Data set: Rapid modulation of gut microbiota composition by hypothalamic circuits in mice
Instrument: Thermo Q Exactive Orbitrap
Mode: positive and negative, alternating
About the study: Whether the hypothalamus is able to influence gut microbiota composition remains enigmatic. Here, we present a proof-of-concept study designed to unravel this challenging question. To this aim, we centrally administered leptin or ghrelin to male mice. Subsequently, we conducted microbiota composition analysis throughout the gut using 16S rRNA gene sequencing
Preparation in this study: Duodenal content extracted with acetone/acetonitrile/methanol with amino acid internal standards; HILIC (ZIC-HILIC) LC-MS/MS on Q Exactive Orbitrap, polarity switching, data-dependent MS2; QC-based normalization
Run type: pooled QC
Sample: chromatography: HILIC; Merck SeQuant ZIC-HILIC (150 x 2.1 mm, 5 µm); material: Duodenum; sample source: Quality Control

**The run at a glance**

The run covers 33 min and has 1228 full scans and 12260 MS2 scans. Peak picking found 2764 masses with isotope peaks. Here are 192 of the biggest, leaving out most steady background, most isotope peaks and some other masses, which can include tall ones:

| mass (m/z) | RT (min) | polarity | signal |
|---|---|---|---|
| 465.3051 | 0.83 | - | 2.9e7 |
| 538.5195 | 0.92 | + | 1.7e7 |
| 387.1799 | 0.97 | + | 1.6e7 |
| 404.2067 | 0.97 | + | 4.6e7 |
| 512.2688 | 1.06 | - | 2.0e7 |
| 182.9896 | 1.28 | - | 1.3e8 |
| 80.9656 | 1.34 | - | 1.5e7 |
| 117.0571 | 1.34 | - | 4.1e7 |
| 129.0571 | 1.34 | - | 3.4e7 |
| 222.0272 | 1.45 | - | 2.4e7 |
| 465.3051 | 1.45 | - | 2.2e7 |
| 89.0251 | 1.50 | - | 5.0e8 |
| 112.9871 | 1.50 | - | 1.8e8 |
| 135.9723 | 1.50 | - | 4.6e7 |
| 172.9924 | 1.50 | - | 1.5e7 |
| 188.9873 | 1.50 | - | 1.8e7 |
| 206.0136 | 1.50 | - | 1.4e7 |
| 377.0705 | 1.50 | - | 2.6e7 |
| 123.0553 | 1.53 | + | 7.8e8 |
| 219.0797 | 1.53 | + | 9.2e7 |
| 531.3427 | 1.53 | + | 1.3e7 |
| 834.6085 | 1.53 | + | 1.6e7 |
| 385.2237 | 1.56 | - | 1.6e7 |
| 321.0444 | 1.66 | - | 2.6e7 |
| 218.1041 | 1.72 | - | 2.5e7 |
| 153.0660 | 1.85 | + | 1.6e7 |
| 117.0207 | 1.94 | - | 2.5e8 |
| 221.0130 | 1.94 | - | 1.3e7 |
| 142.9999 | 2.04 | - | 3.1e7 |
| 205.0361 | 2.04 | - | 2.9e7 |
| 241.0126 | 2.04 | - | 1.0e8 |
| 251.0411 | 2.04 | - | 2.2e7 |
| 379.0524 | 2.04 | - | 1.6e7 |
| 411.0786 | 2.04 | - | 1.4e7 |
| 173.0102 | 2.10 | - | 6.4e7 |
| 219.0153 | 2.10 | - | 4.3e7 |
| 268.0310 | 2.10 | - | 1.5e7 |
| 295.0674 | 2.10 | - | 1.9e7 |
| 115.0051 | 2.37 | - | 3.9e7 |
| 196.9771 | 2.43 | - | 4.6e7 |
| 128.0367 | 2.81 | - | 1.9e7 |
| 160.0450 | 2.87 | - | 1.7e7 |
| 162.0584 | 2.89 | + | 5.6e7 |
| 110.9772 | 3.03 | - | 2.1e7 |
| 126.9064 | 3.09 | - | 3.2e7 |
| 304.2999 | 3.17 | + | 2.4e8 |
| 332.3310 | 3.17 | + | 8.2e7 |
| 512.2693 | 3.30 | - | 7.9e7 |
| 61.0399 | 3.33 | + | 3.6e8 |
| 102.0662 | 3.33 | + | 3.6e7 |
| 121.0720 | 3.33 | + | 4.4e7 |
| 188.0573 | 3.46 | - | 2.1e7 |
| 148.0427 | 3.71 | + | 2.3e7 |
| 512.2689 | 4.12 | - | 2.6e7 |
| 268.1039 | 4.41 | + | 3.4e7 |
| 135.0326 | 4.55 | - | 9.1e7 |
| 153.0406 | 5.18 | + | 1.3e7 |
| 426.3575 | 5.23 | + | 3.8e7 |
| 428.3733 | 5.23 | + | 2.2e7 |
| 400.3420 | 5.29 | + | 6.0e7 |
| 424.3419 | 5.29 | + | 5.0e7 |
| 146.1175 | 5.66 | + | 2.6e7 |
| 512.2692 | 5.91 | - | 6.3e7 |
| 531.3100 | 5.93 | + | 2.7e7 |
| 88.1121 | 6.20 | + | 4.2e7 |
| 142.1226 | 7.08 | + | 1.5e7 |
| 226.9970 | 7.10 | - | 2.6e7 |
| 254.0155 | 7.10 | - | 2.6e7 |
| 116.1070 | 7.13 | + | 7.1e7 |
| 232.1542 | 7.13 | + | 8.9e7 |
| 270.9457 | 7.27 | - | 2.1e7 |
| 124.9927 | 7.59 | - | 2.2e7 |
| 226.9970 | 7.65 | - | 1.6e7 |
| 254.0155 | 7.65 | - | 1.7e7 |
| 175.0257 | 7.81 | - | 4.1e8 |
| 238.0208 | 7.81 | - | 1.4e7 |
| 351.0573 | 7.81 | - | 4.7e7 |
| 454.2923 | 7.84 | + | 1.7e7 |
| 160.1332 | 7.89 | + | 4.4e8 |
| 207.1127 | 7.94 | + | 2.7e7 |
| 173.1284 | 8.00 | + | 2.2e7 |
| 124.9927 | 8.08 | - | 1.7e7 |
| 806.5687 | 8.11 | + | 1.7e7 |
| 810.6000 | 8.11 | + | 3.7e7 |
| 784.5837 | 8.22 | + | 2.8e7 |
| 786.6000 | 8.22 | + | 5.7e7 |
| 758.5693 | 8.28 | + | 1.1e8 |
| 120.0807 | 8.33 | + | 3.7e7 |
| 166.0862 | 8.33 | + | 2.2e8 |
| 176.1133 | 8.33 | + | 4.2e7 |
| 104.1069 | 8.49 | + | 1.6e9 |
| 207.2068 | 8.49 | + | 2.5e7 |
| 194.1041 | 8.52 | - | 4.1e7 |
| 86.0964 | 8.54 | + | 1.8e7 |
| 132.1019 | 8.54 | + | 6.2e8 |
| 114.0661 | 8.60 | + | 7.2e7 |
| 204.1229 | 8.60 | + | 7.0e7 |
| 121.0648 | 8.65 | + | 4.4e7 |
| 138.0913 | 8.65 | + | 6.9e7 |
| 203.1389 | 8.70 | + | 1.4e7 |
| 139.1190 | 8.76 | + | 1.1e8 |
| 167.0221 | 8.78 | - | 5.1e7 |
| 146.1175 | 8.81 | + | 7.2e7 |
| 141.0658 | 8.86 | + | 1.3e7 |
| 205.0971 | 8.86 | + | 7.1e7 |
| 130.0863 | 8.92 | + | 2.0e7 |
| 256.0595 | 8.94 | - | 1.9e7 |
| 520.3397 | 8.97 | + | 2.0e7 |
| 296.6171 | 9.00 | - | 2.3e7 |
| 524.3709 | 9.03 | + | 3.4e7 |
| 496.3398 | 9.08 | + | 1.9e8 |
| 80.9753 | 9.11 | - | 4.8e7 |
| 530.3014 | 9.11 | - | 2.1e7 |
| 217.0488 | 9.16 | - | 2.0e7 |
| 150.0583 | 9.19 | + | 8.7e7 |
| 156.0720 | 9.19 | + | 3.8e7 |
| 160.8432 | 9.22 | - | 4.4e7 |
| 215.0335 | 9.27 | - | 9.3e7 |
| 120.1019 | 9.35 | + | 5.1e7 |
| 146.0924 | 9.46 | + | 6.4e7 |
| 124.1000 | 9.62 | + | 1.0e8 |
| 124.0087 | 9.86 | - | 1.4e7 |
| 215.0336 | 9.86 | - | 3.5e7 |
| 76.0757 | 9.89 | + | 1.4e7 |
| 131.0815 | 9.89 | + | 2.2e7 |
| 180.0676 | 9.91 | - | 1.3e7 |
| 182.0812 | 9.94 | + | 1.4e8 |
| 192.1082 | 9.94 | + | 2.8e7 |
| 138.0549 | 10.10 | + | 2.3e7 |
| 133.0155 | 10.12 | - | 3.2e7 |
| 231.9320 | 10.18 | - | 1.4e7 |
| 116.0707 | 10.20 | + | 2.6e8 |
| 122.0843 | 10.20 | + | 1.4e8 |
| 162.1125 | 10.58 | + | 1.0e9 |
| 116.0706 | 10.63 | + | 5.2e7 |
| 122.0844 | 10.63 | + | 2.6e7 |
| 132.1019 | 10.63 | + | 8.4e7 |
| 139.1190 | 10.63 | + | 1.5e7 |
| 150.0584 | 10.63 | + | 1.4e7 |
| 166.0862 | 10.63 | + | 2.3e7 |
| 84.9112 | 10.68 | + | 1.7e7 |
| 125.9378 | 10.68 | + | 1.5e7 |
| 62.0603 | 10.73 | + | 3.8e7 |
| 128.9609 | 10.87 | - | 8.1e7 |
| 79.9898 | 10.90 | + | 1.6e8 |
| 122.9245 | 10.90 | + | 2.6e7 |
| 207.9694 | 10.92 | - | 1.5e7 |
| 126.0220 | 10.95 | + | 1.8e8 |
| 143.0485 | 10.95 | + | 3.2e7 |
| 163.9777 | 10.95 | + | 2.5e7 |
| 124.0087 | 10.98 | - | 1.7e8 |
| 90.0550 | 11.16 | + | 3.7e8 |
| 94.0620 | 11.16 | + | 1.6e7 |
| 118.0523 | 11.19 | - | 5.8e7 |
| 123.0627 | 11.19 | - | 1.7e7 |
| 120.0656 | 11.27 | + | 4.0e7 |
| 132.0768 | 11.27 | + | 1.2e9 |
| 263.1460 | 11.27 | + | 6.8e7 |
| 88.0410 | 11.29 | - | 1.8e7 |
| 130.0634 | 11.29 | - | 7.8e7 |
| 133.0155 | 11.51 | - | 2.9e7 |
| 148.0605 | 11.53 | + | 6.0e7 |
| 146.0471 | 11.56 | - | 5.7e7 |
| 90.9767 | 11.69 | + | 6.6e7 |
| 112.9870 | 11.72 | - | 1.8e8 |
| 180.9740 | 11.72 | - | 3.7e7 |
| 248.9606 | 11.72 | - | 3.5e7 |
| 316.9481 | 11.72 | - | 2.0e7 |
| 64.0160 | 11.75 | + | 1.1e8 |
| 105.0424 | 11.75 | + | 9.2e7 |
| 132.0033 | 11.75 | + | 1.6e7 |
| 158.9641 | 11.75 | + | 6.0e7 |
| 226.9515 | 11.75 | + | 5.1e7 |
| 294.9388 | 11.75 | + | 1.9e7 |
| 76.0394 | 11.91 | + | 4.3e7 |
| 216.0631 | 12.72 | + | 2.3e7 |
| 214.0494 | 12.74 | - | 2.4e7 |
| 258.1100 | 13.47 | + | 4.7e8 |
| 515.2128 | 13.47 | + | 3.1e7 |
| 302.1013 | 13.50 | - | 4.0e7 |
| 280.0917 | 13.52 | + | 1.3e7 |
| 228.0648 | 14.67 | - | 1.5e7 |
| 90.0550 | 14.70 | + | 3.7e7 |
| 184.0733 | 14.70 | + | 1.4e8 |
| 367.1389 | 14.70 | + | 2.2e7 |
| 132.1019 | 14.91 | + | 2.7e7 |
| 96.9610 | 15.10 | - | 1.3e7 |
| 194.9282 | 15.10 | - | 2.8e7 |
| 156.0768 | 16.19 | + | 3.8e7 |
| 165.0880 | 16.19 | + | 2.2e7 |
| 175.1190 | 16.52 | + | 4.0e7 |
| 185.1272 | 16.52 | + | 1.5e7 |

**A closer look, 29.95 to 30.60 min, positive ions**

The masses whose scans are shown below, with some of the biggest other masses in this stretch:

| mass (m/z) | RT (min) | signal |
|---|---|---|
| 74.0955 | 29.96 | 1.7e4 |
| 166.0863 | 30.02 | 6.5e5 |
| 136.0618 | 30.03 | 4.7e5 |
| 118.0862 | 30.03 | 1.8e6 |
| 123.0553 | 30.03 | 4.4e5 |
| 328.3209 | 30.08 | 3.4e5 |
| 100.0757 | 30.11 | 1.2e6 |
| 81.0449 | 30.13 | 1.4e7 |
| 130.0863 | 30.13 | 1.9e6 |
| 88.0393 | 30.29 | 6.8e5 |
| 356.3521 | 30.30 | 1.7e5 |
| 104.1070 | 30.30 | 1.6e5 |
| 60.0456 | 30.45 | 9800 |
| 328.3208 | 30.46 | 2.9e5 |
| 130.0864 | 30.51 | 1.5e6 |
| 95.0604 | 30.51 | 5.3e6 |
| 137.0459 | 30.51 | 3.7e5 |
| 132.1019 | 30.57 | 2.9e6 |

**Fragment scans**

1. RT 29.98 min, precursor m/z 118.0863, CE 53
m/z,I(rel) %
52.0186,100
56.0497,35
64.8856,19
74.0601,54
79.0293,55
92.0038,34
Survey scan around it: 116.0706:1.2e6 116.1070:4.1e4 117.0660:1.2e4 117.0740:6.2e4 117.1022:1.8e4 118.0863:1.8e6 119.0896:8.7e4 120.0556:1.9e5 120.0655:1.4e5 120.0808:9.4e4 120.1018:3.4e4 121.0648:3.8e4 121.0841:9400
The ion is C5H12NO2+. Confidence 0.99.
Peaks:
  52.0186: C3H2N+
  56.0497: C3H6N+ (loss of C2H6O2)
  74.0601: C3H8NO+ (loss of C2H4O)

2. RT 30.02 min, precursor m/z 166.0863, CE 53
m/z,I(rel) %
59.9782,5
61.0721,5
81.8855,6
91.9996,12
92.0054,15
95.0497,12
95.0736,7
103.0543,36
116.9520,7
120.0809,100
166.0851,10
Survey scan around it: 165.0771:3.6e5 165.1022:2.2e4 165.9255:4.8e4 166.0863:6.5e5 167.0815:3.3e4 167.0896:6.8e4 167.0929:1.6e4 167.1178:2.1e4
C9H11NO2, seen as [M+H]+; assigned to Phenylalanine, NC(Cc1ccccc1)C(=O)O. Confidence 0.91. Class: Carboxylic acids and derivatives.
Chance of each structure for C9H11NO2 [M+H]+:
  Phenylalanine, NC(Cc1ccccc1)C(=O)O (0.91)
  other (0.09)
Peaks:
  95.0497: C6H7O+ (loss of C3H5NO)
  103.0543: C8H7+ (loss of CH5NO2)
  120.0809: C8H10N+ phenylalanine immonium
  166.0851: C9H12NO2+ (precursor)

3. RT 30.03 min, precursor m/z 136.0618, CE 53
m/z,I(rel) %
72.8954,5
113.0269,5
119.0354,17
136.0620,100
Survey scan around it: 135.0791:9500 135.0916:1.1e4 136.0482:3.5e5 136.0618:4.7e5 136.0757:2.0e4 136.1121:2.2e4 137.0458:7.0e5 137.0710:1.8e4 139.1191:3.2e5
The ion is C5H6N5+. Confidence 1.00.
Peaks:
  119.0354: C5H3N4+ (loss of NH3)
  136.0620: C5H6N5+ (precursor)

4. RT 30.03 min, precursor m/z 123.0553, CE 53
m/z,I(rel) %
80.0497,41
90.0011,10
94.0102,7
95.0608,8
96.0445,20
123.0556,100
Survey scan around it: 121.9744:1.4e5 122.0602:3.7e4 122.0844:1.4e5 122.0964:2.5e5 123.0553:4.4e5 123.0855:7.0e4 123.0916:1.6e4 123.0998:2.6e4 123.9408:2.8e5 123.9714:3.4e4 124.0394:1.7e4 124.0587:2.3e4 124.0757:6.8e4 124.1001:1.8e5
C6H7N2O+; most likely C6H6N2O as [M+H]+. No structure assigned. Confidence 0.98.
Chance of each structure for C6H6N2O [M+H]+:
  Nicotinamide, NC(=O)c1cccnc1 (0.48)
  Isonicotinamide, NC(=O)c1ccncc1 (0.14)
  other (0.38)
Peaks:
  80.0497: C5H6N+ (loss of HNCO)
  95.0608: C5H7N2+ (loss of CO)
  96.0445: C5H6NO+ (loss of HCN)
  123.0556: C6H7N2O+ (precursor)

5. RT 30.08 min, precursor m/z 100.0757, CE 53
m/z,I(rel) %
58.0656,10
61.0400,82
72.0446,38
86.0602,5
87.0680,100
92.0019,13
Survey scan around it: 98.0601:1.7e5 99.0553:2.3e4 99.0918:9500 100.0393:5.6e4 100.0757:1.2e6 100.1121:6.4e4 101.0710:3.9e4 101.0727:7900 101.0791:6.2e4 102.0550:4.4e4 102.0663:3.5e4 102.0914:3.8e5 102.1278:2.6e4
The ion is C5H10NO+. Confidence 0.90.
Peaks:
  58.0656: C3H8N+ (loss of C2H2O)
  72.0446: C3H6NO+ (loss of C2H4)
  86.0602: C4H8NO+ (loss of CH2)

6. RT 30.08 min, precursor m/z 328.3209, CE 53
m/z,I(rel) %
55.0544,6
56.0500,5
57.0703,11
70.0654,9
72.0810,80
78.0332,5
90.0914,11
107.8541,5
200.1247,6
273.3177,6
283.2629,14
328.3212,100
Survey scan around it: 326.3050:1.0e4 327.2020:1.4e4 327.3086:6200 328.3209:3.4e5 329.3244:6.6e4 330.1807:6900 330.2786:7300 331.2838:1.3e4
C20H42NO2+; most likely C20H41NO2 as [M+H]+. No structure assigned. Confidence 0.96.
Chance of each structure for C20H41NO2 [M+H]+:
  2-(dimethylamino)ethyl hexadecanoate, CCCCCCCCCCCCCCCC(=O)OCCN(C)C (0.16)
  1-(dimethylamino)ethyl hexadecanoate, CCCCCCCCCCCCCCCC(=O)OC(C)N(C)C (0.09)
  other (0.75)
Peaks:
  55.0544: C4H7+
  56.0500: C3H6N+
  57.0703: C4H9+
  70.0654: C4H8N+
  72.0810: C4H10N+
  90.0914: C4H12NO+
  283.2629: C18H35O2+ (loss of C2H7N)
  328.3212: C20H42NO2+ (precursor)

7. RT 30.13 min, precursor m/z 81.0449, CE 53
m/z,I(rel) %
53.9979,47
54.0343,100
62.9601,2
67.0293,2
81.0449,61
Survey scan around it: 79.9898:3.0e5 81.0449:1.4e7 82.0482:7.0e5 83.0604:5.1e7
C4H5N2+; most likely C4H4N2 as [M+H]+. No structure assigned. Confidence 0.90.
Peaks:
  54.0343: C3H4N+ (loss of HCN)
  81.0449: C4H5N2+ (precursor)

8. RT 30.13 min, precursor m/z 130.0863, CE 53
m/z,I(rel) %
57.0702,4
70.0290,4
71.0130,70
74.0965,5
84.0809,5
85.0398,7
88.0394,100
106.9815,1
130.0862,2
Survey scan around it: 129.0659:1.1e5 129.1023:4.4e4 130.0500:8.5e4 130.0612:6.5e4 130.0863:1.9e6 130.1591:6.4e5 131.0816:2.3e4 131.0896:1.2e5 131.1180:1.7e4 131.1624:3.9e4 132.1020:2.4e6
C6H12NO2+; most likely C6H11NO2 as [M+H]+. No structure assigned. Confidence 0.95.
Chance of each structure for C6H11NO2 [M+H]+:
  CC(C)NC(=O)C=CO (in silico) (0.09)
  3-propoxyprop-2-enamide, CCCOC=CC(N)=O (0.03)
  3-hydroxy-N-propylprop-2-enamide, CCCNC(=O)C=CO (0.03)
  other (0.85)
Peaks:
  70.0290: C3H4NO+ (loss of C3H8O)
  71.0130: C3H3O2+ (loss of C3H9N)
  74.0965: C4H12N+ (loss of C2O2)
  84.0809: C5H10N+ (loss of CH2O2)
  88.0394: C3H6NO2+ (loss of C3H6)
  130.0862: C6H12NO2+ (precursor)

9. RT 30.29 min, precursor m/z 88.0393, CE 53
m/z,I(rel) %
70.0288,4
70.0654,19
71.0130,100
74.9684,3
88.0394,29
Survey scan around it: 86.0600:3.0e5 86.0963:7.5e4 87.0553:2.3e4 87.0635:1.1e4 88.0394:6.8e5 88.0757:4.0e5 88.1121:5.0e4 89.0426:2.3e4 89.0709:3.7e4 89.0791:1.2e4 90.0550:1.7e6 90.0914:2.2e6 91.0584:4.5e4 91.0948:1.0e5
The ion is C3H6NO2+. Confidence 1.00.
Peaks:
  70.0288: C3H4NO+ (loss of H2O)
  71.0130: C3H3O2+ (loss of NH3)
  88.0394: C3H6NO2+ (precursor)

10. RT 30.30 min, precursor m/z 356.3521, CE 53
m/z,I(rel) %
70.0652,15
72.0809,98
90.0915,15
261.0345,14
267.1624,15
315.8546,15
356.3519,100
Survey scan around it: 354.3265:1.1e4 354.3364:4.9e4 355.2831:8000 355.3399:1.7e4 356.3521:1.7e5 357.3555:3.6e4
The ion is C22H46NO2+. Confidence 1.00.
Peaks:
  70.0652: C4H8N+
  72.0809: C4H10N+
  90.0915: C4H12NO+
  356.3519: C22H46NO2+ (precursor)

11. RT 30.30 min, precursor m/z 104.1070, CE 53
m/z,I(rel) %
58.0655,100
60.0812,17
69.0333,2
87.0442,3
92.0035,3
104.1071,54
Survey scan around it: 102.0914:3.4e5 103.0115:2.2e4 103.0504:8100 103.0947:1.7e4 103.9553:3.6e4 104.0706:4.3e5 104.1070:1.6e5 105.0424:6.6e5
The ion is C5H14NO+. Confidence 1.00.
Peaks:
  58.0655: C3H8N+ (loss of C2H6O)
  60.0812: C3H10N+ (loss of C2H4O)
  104.1071: C5H14NO+ (precursor)

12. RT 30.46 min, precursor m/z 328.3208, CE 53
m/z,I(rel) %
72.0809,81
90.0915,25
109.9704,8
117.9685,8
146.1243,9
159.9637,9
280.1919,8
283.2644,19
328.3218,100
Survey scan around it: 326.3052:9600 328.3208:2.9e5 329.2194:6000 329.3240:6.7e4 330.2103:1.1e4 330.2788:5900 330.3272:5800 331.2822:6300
The ion is C20H42NO2+. Confidence 1.00.
Peaks:
  72.0809: C4H10N+
  90.0915: C4H12NO+
  283.2644: C18H35O2+ (loss of C2H7N)
  328.3218: C20H42NO2+ (precursor)

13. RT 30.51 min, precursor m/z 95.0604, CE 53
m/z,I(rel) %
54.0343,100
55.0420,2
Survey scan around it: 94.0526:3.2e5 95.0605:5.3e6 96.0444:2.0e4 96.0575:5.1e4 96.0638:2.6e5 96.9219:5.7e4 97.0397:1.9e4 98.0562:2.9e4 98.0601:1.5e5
The ion is C5H7N2+. Confidence 1.00.
Peaks:
  54.0343: C3H4N+ (loss of C2H3N)

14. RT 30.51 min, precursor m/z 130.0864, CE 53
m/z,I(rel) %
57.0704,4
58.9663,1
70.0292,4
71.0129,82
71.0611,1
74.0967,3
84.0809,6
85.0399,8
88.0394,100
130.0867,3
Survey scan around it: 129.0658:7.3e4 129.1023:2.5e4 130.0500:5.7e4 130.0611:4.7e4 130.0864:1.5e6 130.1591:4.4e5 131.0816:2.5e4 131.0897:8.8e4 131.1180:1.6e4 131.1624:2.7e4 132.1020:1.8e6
C6H12NO2+; most likely C6H11NO2 as [M+H]+. No structure assigned. Confidence 0.95.
Chance of each structure for C6H11NO2 [M+H]+:
  CC(C)NC(=O)C=CO (in silico) (0.09)
  3-propoxyprop-2-enamide, CCCOC=CC(N)=O (0.03)
  3-hydroxy-N-propylprop-2-enamide, CCCNC(=O)C=CO (0.03)
  other (0.85)
Peaks:
  57.0704: C4H9+ (loss of C2H3NO2)
  71.0129: C3H3O2+ (loss of C3H9N)
  84.0809: C5H10N+ (loss of CH2O2)
  88.0394: C3H6NO2+ (loss of C3H6)
  130.0867: C6H12NO2+ (precursor)

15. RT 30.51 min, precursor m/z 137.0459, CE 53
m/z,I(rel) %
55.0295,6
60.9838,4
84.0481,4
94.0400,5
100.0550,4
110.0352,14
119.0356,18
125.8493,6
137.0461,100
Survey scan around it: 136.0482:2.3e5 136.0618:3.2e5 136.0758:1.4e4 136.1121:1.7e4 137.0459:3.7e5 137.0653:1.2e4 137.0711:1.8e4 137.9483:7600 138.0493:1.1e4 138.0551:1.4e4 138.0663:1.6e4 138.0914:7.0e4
C5H5N4O+; most likely C5H4N4O as [M+H]+. No structure assigned. Confidence 0.97.
Chance of each structure for C5H4N4O [M+H]+:
  Hypoxanthine, Oc1ncnc2nc[nH]c12 (0.49)
  Allopurinol, Oc1ncnc2n[nH]cc12 (0.12)
  3-hydroxyimidazo[4,5-d]pyridazine, On1cnc2cnncc21 (0.06)
  other (0.33)
Peaks:
  55.0295: C2H3N2+ (loss of C3H2N2O)
  94.0400: C4H4N3+ (loss of HNCO)
  110.0352: C4H4N3O+ (loss of HCN)
  119.0356: C5H3N4+ (loss of H2O)
  137.0461: C5H5N4O+ (precursor)

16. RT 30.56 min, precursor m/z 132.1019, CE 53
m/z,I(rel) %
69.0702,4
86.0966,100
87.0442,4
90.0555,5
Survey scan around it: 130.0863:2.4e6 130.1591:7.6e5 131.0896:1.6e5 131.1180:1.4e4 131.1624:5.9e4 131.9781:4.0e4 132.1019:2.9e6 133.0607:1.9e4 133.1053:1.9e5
C6H14NO2+; most likely C6H13NO2 as [M+H]+. No structure assigned. Confidence 0.99.
Chance of each structure for C6H13NO2 [M+H]+:
  2-(propylamino)propanoic acid, CCCNC(C)C(=O)O (0.10)
  Leucine, CC(C)CC(N)C(=O)O (0.09)
  other (0.81)
Peaks:
  69.0702: C5H9+ (loss of CH5NO2)
  86.0966: C5H12N+ (loss of CH2O2)
  87.0442: C4H7O2+ (loss of C2H7N)
  90.0555: C3H8NO2+ (loss of C3H6)

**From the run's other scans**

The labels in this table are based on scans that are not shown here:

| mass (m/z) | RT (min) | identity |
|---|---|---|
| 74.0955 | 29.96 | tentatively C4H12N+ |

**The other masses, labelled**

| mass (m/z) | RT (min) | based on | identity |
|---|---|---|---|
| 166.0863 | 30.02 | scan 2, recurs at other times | Phenylalanine, C9H11NO2 [M+H]+ (perhaps background, or a peak's tail) |
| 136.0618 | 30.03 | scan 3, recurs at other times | C5H6N5+ (perhaps background, or a peak's tail) |
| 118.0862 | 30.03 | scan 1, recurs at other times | C5H12NO2+ (perhaps background, or a peak's tail) |
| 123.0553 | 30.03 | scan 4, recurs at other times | probably C6H6N2O [M+H]+ (perhaps background, or a peak's tail) |
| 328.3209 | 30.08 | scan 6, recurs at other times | probably C20H41NO2 [M+H]+ (perhaps background, or a peak's tail) |
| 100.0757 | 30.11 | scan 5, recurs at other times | C5H10NO+ (perhaps background, or a peak's tail) |
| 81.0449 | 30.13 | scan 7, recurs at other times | probably C4H4N2 [M+H]+ (perhaps background, or a peak's tail) |
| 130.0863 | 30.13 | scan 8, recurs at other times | probably C6H11NO2 [M+H]+ (perhaps background, or a peak's tail) |
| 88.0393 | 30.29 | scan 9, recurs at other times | C3H6NO2+ (perhaps background, or a peak's tail) |
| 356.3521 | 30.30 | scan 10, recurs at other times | C22H46NO2+ (perhaps background, or a peak's tail) |
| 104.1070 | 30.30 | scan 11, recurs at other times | C5H14NO+ (perhaps background, or a peak's tail) |
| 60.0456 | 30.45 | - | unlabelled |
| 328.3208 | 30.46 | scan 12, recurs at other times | C20H42NO2+ (perhaps background, or a peak's tail) |
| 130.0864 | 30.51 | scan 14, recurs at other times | probably C6H11NO2 [M+H]+ (perhaps background, or a peak's tail) |
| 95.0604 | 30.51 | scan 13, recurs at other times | C5H7N2+ (perhaps background, or a peak's tail) |
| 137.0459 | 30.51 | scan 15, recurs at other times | probably C5H4N4O [M+H]+ (perhaps background, or a peak's tail) |
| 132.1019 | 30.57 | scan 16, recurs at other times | probably C6H13NO2 [M+H]+ (perhaps background, or a peak's tail) |